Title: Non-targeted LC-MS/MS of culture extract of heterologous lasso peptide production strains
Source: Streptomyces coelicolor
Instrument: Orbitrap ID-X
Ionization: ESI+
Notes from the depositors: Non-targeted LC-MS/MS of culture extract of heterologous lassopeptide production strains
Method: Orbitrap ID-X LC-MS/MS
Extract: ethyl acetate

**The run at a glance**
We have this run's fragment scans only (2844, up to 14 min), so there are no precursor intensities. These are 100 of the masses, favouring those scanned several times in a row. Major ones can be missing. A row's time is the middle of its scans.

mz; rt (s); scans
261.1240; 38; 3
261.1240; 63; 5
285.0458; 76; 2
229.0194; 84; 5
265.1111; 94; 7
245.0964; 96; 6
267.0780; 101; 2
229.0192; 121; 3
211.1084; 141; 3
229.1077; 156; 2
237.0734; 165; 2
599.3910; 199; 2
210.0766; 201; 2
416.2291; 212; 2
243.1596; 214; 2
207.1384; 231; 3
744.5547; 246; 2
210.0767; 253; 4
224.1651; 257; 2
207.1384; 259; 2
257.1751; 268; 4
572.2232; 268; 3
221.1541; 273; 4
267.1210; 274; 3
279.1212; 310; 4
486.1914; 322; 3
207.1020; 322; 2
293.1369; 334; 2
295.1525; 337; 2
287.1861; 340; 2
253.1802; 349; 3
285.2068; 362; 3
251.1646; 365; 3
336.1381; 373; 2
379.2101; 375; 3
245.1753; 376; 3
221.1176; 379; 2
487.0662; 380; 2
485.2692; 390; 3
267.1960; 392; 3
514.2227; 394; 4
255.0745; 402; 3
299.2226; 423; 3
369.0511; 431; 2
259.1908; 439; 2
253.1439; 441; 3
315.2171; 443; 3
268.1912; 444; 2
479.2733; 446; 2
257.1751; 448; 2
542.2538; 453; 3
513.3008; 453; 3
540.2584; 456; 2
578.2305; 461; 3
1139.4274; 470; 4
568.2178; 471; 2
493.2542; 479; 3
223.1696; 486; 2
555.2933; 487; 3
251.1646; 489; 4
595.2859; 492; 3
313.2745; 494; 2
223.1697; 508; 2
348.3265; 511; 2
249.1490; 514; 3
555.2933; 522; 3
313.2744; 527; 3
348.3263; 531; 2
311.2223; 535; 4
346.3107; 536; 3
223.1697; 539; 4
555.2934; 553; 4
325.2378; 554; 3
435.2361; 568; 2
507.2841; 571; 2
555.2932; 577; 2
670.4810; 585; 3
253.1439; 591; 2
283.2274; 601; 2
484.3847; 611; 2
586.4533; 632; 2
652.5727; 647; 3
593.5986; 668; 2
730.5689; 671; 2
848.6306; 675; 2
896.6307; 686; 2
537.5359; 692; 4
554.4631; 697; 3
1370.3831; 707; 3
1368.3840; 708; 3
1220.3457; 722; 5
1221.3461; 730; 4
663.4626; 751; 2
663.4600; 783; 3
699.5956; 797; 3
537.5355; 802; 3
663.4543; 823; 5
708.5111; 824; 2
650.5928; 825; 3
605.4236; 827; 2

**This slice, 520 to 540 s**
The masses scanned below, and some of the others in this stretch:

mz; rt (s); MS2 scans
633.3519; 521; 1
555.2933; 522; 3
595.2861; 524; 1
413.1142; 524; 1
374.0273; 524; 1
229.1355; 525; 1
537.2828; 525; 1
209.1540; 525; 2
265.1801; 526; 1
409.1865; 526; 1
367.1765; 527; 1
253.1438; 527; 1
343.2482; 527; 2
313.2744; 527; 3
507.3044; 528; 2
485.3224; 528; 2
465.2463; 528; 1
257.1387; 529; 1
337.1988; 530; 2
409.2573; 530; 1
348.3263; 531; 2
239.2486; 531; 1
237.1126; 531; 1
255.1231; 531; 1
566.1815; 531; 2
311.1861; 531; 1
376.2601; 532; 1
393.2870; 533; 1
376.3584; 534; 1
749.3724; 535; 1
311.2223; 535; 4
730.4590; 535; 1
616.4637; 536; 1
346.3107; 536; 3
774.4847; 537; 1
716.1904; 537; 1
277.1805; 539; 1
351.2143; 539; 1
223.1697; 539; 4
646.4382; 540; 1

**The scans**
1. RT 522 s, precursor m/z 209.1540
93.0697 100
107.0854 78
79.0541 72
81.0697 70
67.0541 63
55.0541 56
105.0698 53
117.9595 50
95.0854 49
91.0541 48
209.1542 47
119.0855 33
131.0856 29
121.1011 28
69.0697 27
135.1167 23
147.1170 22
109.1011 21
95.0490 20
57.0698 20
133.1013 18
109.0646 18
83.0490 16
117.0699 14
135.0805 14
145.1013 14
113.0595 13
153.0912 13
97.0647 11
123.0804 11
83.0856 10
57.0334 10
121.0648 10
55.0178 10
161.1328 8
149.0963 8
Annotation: The ion is C13H21O2+. Estimated probability 1.00.
Peaks:
- 55.0178 C3H3O+
- 55.0541 C4H7+
- 57.0334 C3H5O+
- 57.0698 C4H9+
- 67.0541 C5H7+
- 69.0697 C5H9+
- 79.0541 C6H7+
- 81.0697 C6H9+
- 83.0490 C5H7O+
- 83.0856 C6H11+
- 91.0541 C7H7+
- 93.0697 C7H9+
- 95.0490 C6H7O+
- 95.0854 C7H11+
- 97.0647 C6H9O+
- 105.0698 C8H9+
- 107.0854 C8H11+
- 109.0646 C7H9O+
- 109.1011 C8H13+
- 113.0595 C6H9O2+ (loss of C7H12)
- 119.0855 C9H11+ (loss of C4H10O2)
- 121.0648 C8H9O+ (loss of C5H12O)
- 121.1011 C9H13+ (loss of C4H8O2)
- 123.0804 C8H11O+ (loss of C5H10O)
- 131.0856 C10H11+
- 133.1013 C10H13+ (loss of C3H8O2)
- 135.0805 C9H11O+ (loss of C4H10O)
- 135.1167 C10H15+ (loss of C3H6O2)
- 145.1013 C11H13+
- 147.1170 C11H15+ (loss of C2H6O2)
- 149.0963 C10H13O+ (loss of C3H8O)
- 153.0912 C9H13O2+ (loss of C4H8)
- 161.1328 C12H17+ (loss of CH4O2)
- 209.1542 C13H21O2+ precursor

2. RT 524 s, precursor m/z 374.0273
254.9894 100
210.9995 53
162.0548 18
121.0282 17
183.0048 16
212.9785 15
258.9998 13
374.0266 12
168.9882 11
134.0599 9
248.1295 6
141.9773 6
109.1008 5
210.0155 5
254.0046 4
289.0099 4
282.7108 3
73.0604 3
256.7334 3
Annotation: By mass alone: 109.1008 C8H13+. Tentative formulas, best first: C13H13NO10P+, score 0.11.

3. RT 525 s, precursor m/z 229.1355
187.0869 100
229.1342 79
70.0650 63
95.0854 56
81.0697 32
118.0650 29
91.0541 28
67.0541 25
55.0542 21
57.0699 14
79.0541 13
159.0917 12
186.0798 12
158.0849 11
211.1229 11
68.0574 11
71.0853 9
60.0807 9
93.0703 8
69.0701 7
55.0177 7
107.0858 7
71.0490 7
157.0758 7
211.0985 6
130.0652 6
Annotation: Precursor loses C3H6 to 187.0869. By mass alone: 159.0917 C10H11N2+, 130.0652 C9H8N+, 107.0858 C8H11+, 95.0854 C7H11+, 93.0703 C7H9+, 81.0697 C6H9+, 79.0541 C6H7+, 71.0853 C5H11+, 71.0490 C4H7O+, 70.0650 C4H8N+, 69.0701 C5H9+, 67.0541 C5H7+, 60.0807 C3H10N+, 57.0699 C4H9+, 55.0542 C4H7+, 55.0177 C3H3O+. Possible markers: 70.0650 (proline immonium).

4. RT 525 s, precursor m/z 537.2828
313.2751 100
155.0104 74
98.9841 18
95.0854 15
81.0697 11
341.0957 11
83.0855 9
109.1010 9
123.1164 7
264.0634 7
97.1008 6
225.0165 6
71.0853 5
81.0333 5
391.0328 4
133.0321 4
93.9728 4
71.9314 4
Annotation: Best ion formula, uncertain: C25H46O10P+. Another ion of the same compound would help confirm this. Estimated probability 0.85.
Peaks:
- 71.0853 C5H11+
- 81.0333 C5H5O+
- 81.0697 C6H9+
- 83.0855 C6H11+
- 95.0854 C7H11+
- 97.1008 C7H13+
- 98.9841 H4O4P+
- 109.1010 C8H13+
- 123.1164 C9H15+
- 155.0104 C3H8O5P+
- 225.0165 C6H10O7P+

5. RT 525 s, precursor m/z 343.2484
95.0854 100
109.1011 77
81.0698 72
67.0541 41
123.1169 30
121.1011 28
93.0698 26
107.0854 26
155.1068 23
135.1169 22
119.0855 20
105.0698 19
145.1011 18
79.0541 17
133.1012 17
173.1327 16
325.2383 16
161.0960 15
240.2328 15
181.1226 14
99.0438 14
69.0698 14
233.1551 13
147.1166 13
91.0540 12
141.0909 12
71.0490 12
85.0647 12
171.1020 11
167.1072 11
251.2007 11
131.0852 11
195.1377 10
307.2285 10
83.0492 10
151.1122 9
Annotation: Ion C19H35O5+, likely [M+H]+ of C19H34O5; structure open. Estimated probability 0.80.
Peaks:
- 67.0541 C5H7+
- 69.0698 C5H9+
- 71.0490 C4H7O+
- 79.0541 C6H7+
- 81.0698 C6H9+
- 83.0492 C5H7O+
- 85.0647 C5H9O+
- 91.0540 C7H7+
- 93.0698 C7H9+
- 95.0854 C7H11+
- 99.0438 C5H7O2+
- 105.0698 C8H9+
- 107.0854 C8H11+
- 109.1011 C8H13+
- 119.0855 C9H11+
- 121.1011 C9H13+
- 123.1169 C9H15+
- 131.0852 C10H11+
- 133.1012 C10H13+
- 135.1169 C10H15+
- 141.0909 C8H13O2+
- 145.1011 C11H13+
- 147.1166 C11H15+
- 151.1122 C10H15O+
- 155.1068 C9H15O2+
- 161.0960 C11H13O+
- 167.1072 C10H15O2+
- 171.1020 C9H15O3+
- 173.1327 C13H17+
- 181.1226 C11H17O2+
- 195.1377 C12H19O2+
- 251.2007 C16H27O2+ (loss of C3H8O3)
- 325.2383 C19H33O4+ (loss of H2O)

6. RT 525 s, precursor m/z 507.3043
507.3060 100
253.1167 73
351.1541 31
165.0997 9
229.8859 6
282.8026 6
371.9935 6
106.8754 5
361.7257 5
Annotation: Best ion formula, uncertain: C25H44N2NaO7+. Estimated probability 0.57.
Peaks:
- 165.0997 C7H14N2NaO+
- 253.1167 C10H18N2NaO4+
- 507.3060 C25H44N2NaO7+ precursor

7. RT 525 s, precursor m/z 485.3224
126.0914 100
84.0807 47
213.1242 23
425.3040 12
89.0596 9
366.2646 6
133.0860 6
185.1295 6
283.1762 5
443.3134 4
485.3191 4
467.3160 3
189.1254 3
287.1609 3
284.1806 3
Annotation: Best ion formula, uncertain: C25H45N2O7+. Estimated probability 0.64.
Peaks:
- 84.0807 C5H10N+
- 126.0914 C7H12NO+
- 213.1242 C10H17N2O3+
- 366.2646 C21H36NO4+
- 485.3191 C25H45N2O7+ precursor

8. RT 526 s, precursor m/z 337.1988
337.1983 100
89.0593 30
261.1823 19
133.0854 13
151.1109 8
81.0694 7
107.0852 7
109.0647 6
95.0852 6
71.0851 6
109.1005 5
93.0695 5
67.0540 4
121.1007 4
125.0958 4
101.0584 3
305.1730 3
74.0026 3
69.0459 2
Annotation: By mass alone: 125.0958 C8H13O+, 121.1007 C9H13+, 109.1005 C8H13+, 109.0647 C7H9O+, 107.0852 C8H11+, 95.0852 C7H11+, 93.0695 C7H9+, 89.0593 C4H9O2+, 81.0694 C6H9+, 71.0851 C5H11+, 67.0540 C5H7+. Possible markers: 89.0593 (polyethylene glycol unit). Tentative formulas, best first: C17H30NaO5+, score 0.11.

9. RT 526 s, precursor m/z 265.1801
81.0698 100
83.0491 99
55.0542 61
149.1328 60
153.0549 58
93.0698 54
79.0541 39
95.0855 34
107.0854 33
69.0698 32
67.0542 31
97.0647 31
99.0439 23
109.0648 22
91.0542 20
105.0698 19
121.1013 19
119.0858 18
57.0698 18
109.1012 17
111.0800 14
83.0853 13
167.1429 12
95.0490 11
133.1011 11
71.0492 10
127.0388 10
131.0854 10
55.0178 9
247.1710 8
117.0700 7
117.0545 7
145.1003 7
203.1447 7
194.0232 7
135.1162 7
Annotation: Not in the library, but it fragments like Jasmonic acid (CCC=CCC1C(=O)CCC1CC(=O)O) offset by +54.0470 = +C4H6. Ion C16H25O3+, neutral C16H24O3. The formula is firmer than the structure.
Peaks:
- 55.0178 C3H3O+
- 55.0542 C4H7+
- 57.0698 C4H9+
- 67.0542 C5H7+
- 69.0698 C5H9+
- 71.0492 C4H7O+
- 79.0541 C6H7+
- 81.0698 C6H9+
- 83.0491 C5H7O+
- 91.0542 C7H7+
- 93.0698 C7H9+
- 95.0490 C6H7O+
- 95.0855 C7H11+
- 97.0647 C6H9O+
- 99.0439 C5H7O2+
- 105.0698 C8H9+
- 107.0854 C8H11+
- 109.0648 C7H9O+
- 109.1012 C8H13+
- 111.0800 C7H11O+
- 117.0700 C9H9+
- 119.0858 C9H11+
- 121.1013 C9H13+
- 131.0854 C10H11+
- 133.1011 C10H13+
- 135.1162 C10H15+
- 145.1003 C11H13+
- 149.1328 C11H17+

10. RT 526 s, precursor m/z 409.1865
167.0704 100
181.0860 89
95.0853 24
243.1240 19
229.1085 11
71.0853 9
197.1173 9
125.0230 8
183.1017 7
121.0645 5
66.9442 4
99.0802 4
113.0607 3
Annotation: Best ion formula, uncertain: C21H29O8+. Estimated probability 0.63.
Peaks:
- 71.0853 C5H11+
- 95.0853 C7H11+
- 121.0645 C8H9O+
- 125.0230 C6H5O3+
- 167.0704 C9H11O3+
- 181.0860 C10H13O3+
- 183.1017 C10H15O3+
- 197.1173 C11H17O3+

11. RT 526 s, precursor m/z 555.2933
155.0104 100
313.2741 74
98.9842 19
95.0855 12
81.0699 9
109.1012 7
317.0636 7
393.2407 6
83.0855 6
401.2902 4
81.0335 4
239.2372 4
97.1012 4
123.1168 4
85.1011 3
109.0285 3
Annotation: Likely the lipid LPI 16:0 (C25H49O12P, [M+H-H2O]+). Estimated probability 0.83.
Peaks:
- 81.0335 C5H5O+
- 81.0699 C6H9+
- 83.0855 C6H11+
- 95.0855 C7H11+
- 98.9842 H4O4P+
- 109.1012 C8H13+
- 155.0104 C3H8O5P+
- 313.2741 C19H37O3+
- 317.0636 C9H18O10P+
- 393.2407 C19H38O6P+
- 401.2902 C22H41O6+

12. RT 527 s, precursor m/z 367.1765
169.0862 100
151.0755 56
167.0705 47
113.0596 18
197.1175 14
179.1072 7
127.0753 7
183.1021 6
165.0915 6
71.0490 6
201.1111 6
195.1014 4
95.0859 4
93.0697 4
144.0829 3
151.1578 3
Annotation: Tentative formulas, best first: C19H27O7+, score 0.71; C20H23N4O3+, score 0.09. Assuming C19H27O7+: assigned ions: 201.1111 C10H17O4+, 197.1175 C11H17O3+, 195.1014 C11H15O3+, 183.1021 C10H15O3+, 179.1072 C11H15O2+, 169.0862 C9H13O3+, 167.0705 C9H11O3+, 165.0915 C10H13O2+, 151.0755 C9H11O2+, 127.0753 C7H11O2+, 113.0596 C6H9O2+, 95.0859 C7H11+, 71.0490 C4H7O+.

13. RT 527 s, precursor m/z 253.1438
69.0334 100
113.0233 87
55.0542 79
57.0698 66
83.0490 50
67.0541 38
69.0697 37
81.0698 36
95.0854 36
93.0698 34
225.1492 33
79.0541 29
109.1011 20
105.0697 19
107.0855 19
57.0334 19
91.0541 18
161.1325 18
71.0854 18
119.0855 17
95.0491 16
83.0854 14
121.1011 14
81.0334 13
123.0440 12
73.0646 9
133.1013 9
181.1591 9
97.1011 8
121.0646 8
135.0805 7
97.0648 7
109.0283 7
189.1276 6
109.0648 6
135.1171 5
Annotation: The ion is C14H21O4+. Estimated probability 1.00.
Peaks:
- 55.0542 C4H7+
- 57.0334 C3H5O+
- 57.0698 C4H9+
- 67.0541 C5H7+
- 69.0334 C4H5O+
- 69.0697 C5H9+
- 71.0854 C5H11+
- 73.0646 C4H9O+
- 79.0541 C6H7+
- 81.0334 C5H5O+
- 81.0698 C6H9+
- 83.0490 C5H7O+
- 83.0854 C6H11+
- 91.0541 C7H7+
- 93.0698 C7H9+
- 95.0491 C6H7O+
- 95.0854 C7H11+
- 97.0648 C6H9O+
- 97.1011 C7H13+
- 105.0697 C8H9+
- 107.0855 C8H11+
- 109.0283 C6H5O2+
- 109.0648 C7H9O+
- 109.1011 C8H13+
- 113.0233 C5H5O3+
- 119.0855 C9H11+
- 121.0646 C8H9O+
- 121.1011 C9H13+
- 123.0440 C7H7O2+
- 133.1013 C10H13+
- 135.0805 C9H11O+
- 135.1171 C10H15+
- 161.1325 C12H17+ (loss of C2H4O4)
- 181.1591 C12H21O+ (loss of C2O3)
- 189.1276 C13H17O+ (loss of CH2O2 + H2O)
- 225.1492 C13H21O3+ (loss of CO)

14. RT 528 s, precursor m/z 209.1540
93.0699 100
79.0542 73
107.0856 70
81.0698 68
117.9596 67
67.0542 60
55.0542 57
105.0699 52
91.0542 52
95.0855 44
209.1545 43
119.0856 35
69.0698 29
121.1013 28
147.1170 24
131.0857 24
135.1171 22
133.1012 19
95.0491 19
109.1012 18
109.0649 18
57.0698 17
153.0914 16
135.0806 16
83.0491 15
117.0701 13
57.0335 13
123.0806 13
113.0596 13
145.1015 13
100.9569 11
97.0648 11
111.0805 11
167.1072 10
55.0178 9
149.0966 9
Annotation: The ion is C13H21O2+. Estimated probability 1.00.
Peaks:
- 55.0178 C3H3O+
- 55.0542 C4H7+
- 57.0335 C3H5O+
- 57.0698 C4H9+
- 67.0542 C5H7+
- 69.0698 C5H9+
- 79.0542 C6H7+
- 81.0698 C6H9+
- 83.0491 C5H7O+
- 91.0542 C7H7+
- 93.0699 C7H9+
- 95.0491 C6H7O+
- 95.0855 C7H11+
- 97.0648 C6H9O+
- 105.0699 C8H9+
- 107.0856 C8H11+
- 109.0649 C7H9O+
- 109.1012 C8H13+
- 111.0805 C7H11O+ (loss of C6H10O)
- 113.0596 C6H9O2+ (loss of C7H12)
- 119.0856 C9H11+ (loss of C4H10O2)
- 121.1013 C9H13+ (loss of C4H8O2)
- 123.0806 C8H11O+ (loss of C5H10O)
- 131.0857 C10H11+
- 133.1012 C10H13+ (loss of C3H8O2)
- 135.0806 C9H11O+ (loss of C4H10O)
- 135.1171 C10H15+ (loss of C3H6O2)
- 145.1015 C11H13+
- 147.1170 C11H15+ (loss of C2H6O2)
- 149.0966 C10H13O+ (loss of C3H8O)
- 153.0914 C9H13O2+ (loss of C4H8)
- 167.1072 C10H15O2+ (loss of C3H6)
- 209.1545 C13H21O2+ precursor

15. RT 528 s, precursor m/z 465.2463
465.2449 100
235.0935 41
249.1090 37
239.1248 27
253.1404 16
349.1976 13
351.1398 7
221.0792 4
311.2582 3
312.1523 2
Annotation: Best ion formula, uncertain: C23H38NaO8+. Estimated probability 0.73.
Peaks:
- 221.0792 C10H14NaO4+
- 235.0935 C11H16NaO4+
- 239.1248 C11H20NaO4+
- 249.1090 C12H18NaO4+
- 253.1404 C12H22NaO4+
- 311.2582 C19H35O3+
- 349.1976 C18H30NaO5+
- 351.1398 C16H24NaO7+
- 465.2449 C23H38NaO8+ precursor

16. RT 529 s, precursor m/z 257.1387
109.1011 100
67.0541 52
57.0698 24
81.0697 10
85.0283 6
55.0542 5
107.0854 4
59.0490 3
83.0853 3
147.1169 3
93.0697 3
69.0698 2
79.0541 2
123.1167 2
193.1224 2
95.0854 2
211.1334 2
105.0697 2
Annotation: The ion is C13H21O5+. Estimated probability 0.99.
Peaks:
- 55.0542 C4H7+
- 57.0698 C4H9+
- 67.0541 C5H7+
- 81.0697 C6H9+
- 85.0283 C4H5O2+
- 107.0854 C8H11+
- 109.1011 C8H13+

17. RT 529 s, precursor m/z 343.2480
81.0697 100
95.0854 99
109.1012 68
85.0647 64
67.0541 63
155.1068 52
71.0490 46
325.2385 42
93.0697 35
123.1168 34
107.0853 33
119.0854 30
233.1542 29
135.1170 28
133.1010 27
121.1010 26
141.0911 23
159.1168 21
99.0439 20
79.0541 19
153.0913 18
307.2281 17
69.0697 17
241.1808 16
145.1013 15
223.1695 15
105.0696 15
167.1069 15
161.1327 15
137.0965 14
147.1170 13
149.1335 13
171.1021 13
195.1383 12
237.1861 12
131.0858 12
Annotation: Ion C19H35O5+, likely [M+H]+ of C19H34O5; structure open. Estimated probability 0.80.
Peaks:
- 67.0541 C5H7+
- 69.0697 C5H9+
- 71.0490 C4H7O+
- 79.0541 C6H7+
- 81.0697 C6H9+
- 85.0647 C5H9O+
- 93.0697 C7H9+
- 95.0854 C7H11+
- 99.0439 C5H7O2+
- 105.0696 C8H9+
- 107.0853 C8H11+
- 109.1012 C8H13+
- 119.0854 C9H11+
- 121.1010 C9H13+
- 123.1168 C9H15+
- 131.0858 C10H11+
- 133.1010 C10H13+
- 135.1170 C10H15+
- 137.0965 C9H13O+
- 141.0911 C8H13O2+
- 145.1013 C11H13+
- 147.1170 C11H15+
- 153.0913 C9H13O2+
- 155.1068 C9H15O2+
- 159.1168 C12H15+
- 161.1327 C12H17+
- 167.1069 C10H15O2+
- 171.1021 C9H15O3+
- 195.1383 C12H19O2+
- 223.1695 C14H23O2+

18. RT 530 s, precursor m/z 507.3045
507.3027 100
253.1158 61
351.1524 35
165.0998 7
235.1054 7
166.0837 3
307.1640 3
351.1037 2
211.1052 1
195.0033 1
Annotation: Best ion formula, uncertain: C25H44N2NaO7+. Estimated probability 0.57.
Peaks:
- 165.0998 C7H14N2NaO+
- 166.0837 C7H13NNaO2+
- 235.1054 C10H16N2NaO3+
- 253.1158 C10H18N2NaO4+
- 307.1640 C16H23N2O4+
- 351.1524 C15H24N2NaO6+
- 507.3027 C25H44N2NaO7+ precursor

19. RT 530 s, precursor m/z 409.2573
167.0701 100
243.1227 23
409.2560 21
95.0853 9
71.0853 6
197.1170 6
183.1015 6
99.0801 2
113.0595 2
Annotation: By mass alone: 95.0853 C7H11+, 71.0853 C5H11+. Tentative formulas, best first: C21H38NaO6+, score 0.23.

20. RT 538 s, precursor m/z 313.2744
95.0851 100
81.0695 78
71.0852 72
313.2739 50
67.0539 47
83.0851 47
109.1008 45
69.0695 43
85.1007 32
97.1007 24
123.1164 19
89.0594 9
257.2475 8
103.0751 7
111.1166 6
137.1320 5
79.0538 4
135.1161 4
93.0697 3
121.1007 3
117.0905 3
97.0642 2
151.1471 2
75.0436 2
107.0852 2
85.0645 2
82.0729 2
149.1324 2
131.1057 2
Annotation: The ion is C19H37O3+. Estimated probability 1.00.
Peaks:
- 67.0539 C5H7+
- 69.0695 C5H9+
- 71.0852 C5H11+
- 81.0695 C6H9+
- 83.0851 C6H11+
- 85.1007 C6H13+
- 95.0851 C7H11+
- 97.1007 C7H13+
- 103.0751 C5H11O2+
- 109.1008 C8H13+
- 111.1166 C8H15+
- 123.1164 C9H15+
- 137.1320 C10H17+
- 257.2475 C16H33O2+ (loss of C3H4O)
- 313.2739 C19H37O3+ precursor

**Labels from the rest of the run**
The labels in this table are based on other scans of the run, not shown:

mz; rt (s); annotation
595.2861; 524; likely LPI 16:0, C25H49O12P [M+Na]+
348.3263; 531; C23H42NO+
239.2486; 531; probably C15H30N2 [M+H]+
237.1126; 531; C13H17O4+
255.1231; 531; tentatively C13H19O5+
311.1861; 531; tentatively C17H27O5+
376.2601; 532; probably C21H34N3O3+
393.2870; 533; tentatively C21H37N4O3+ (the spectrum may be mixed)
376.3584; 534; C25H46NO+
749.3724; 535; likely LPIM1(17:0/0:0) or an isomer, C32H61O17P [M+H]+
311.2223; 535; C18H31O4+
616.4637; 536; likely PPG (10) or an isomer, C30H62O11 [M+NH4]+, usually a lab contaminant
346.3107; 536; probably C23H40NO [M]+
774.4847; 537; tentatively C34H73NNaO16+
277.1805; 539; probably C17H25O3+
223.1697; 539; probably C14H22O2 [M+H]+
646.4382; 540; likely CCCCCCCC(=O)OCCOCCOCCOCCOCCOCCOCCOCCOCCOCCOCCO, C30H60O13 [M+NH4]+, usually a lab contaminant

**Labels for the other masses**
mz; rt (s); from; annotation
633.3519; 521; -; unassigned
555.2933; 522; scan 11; likely LPI 16:0, C25H49O12P [M+H-H2O]+
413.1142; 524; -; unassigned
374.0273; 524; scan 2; unassigned
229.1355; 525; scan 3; unassigned
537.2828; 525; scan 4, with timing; probably [M+H-2H2O]+ of the molecule that gives 555.2933 (likely LPI 16:0)
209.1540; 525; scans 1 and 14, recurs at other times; C13H21O2+ (perhaps background, or a peak's tail)
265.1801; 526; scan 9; C16H25O3+
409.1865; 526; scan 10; tentatively C21H29O8+
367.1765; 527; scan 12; unassigned
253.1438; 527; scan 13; C14H21O4+
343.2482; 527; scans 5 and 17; probably C19H34O5 [M+H]+
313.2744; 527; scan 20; C19H37O3+
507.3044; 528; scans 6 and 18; tentatively C25H44N2NaO7+
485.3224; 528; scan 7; tentatively C25H45N2O7+
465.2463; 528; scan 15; tentatively C23H38NaO8+
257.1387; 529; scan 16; C13H21O5+
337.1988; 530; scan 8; unassigned
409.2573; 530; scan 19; unassigned
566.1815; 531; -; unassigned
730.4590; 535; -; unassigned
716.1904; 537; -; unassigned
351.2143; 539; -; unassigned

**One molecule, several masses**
- At 522 s, 2 masses probably come from one molecule, likely LPI 16:0 (C25H49O12P): 555.2933 [M+H-H2O]+ and 537.2828 [M+H-2H2O]+.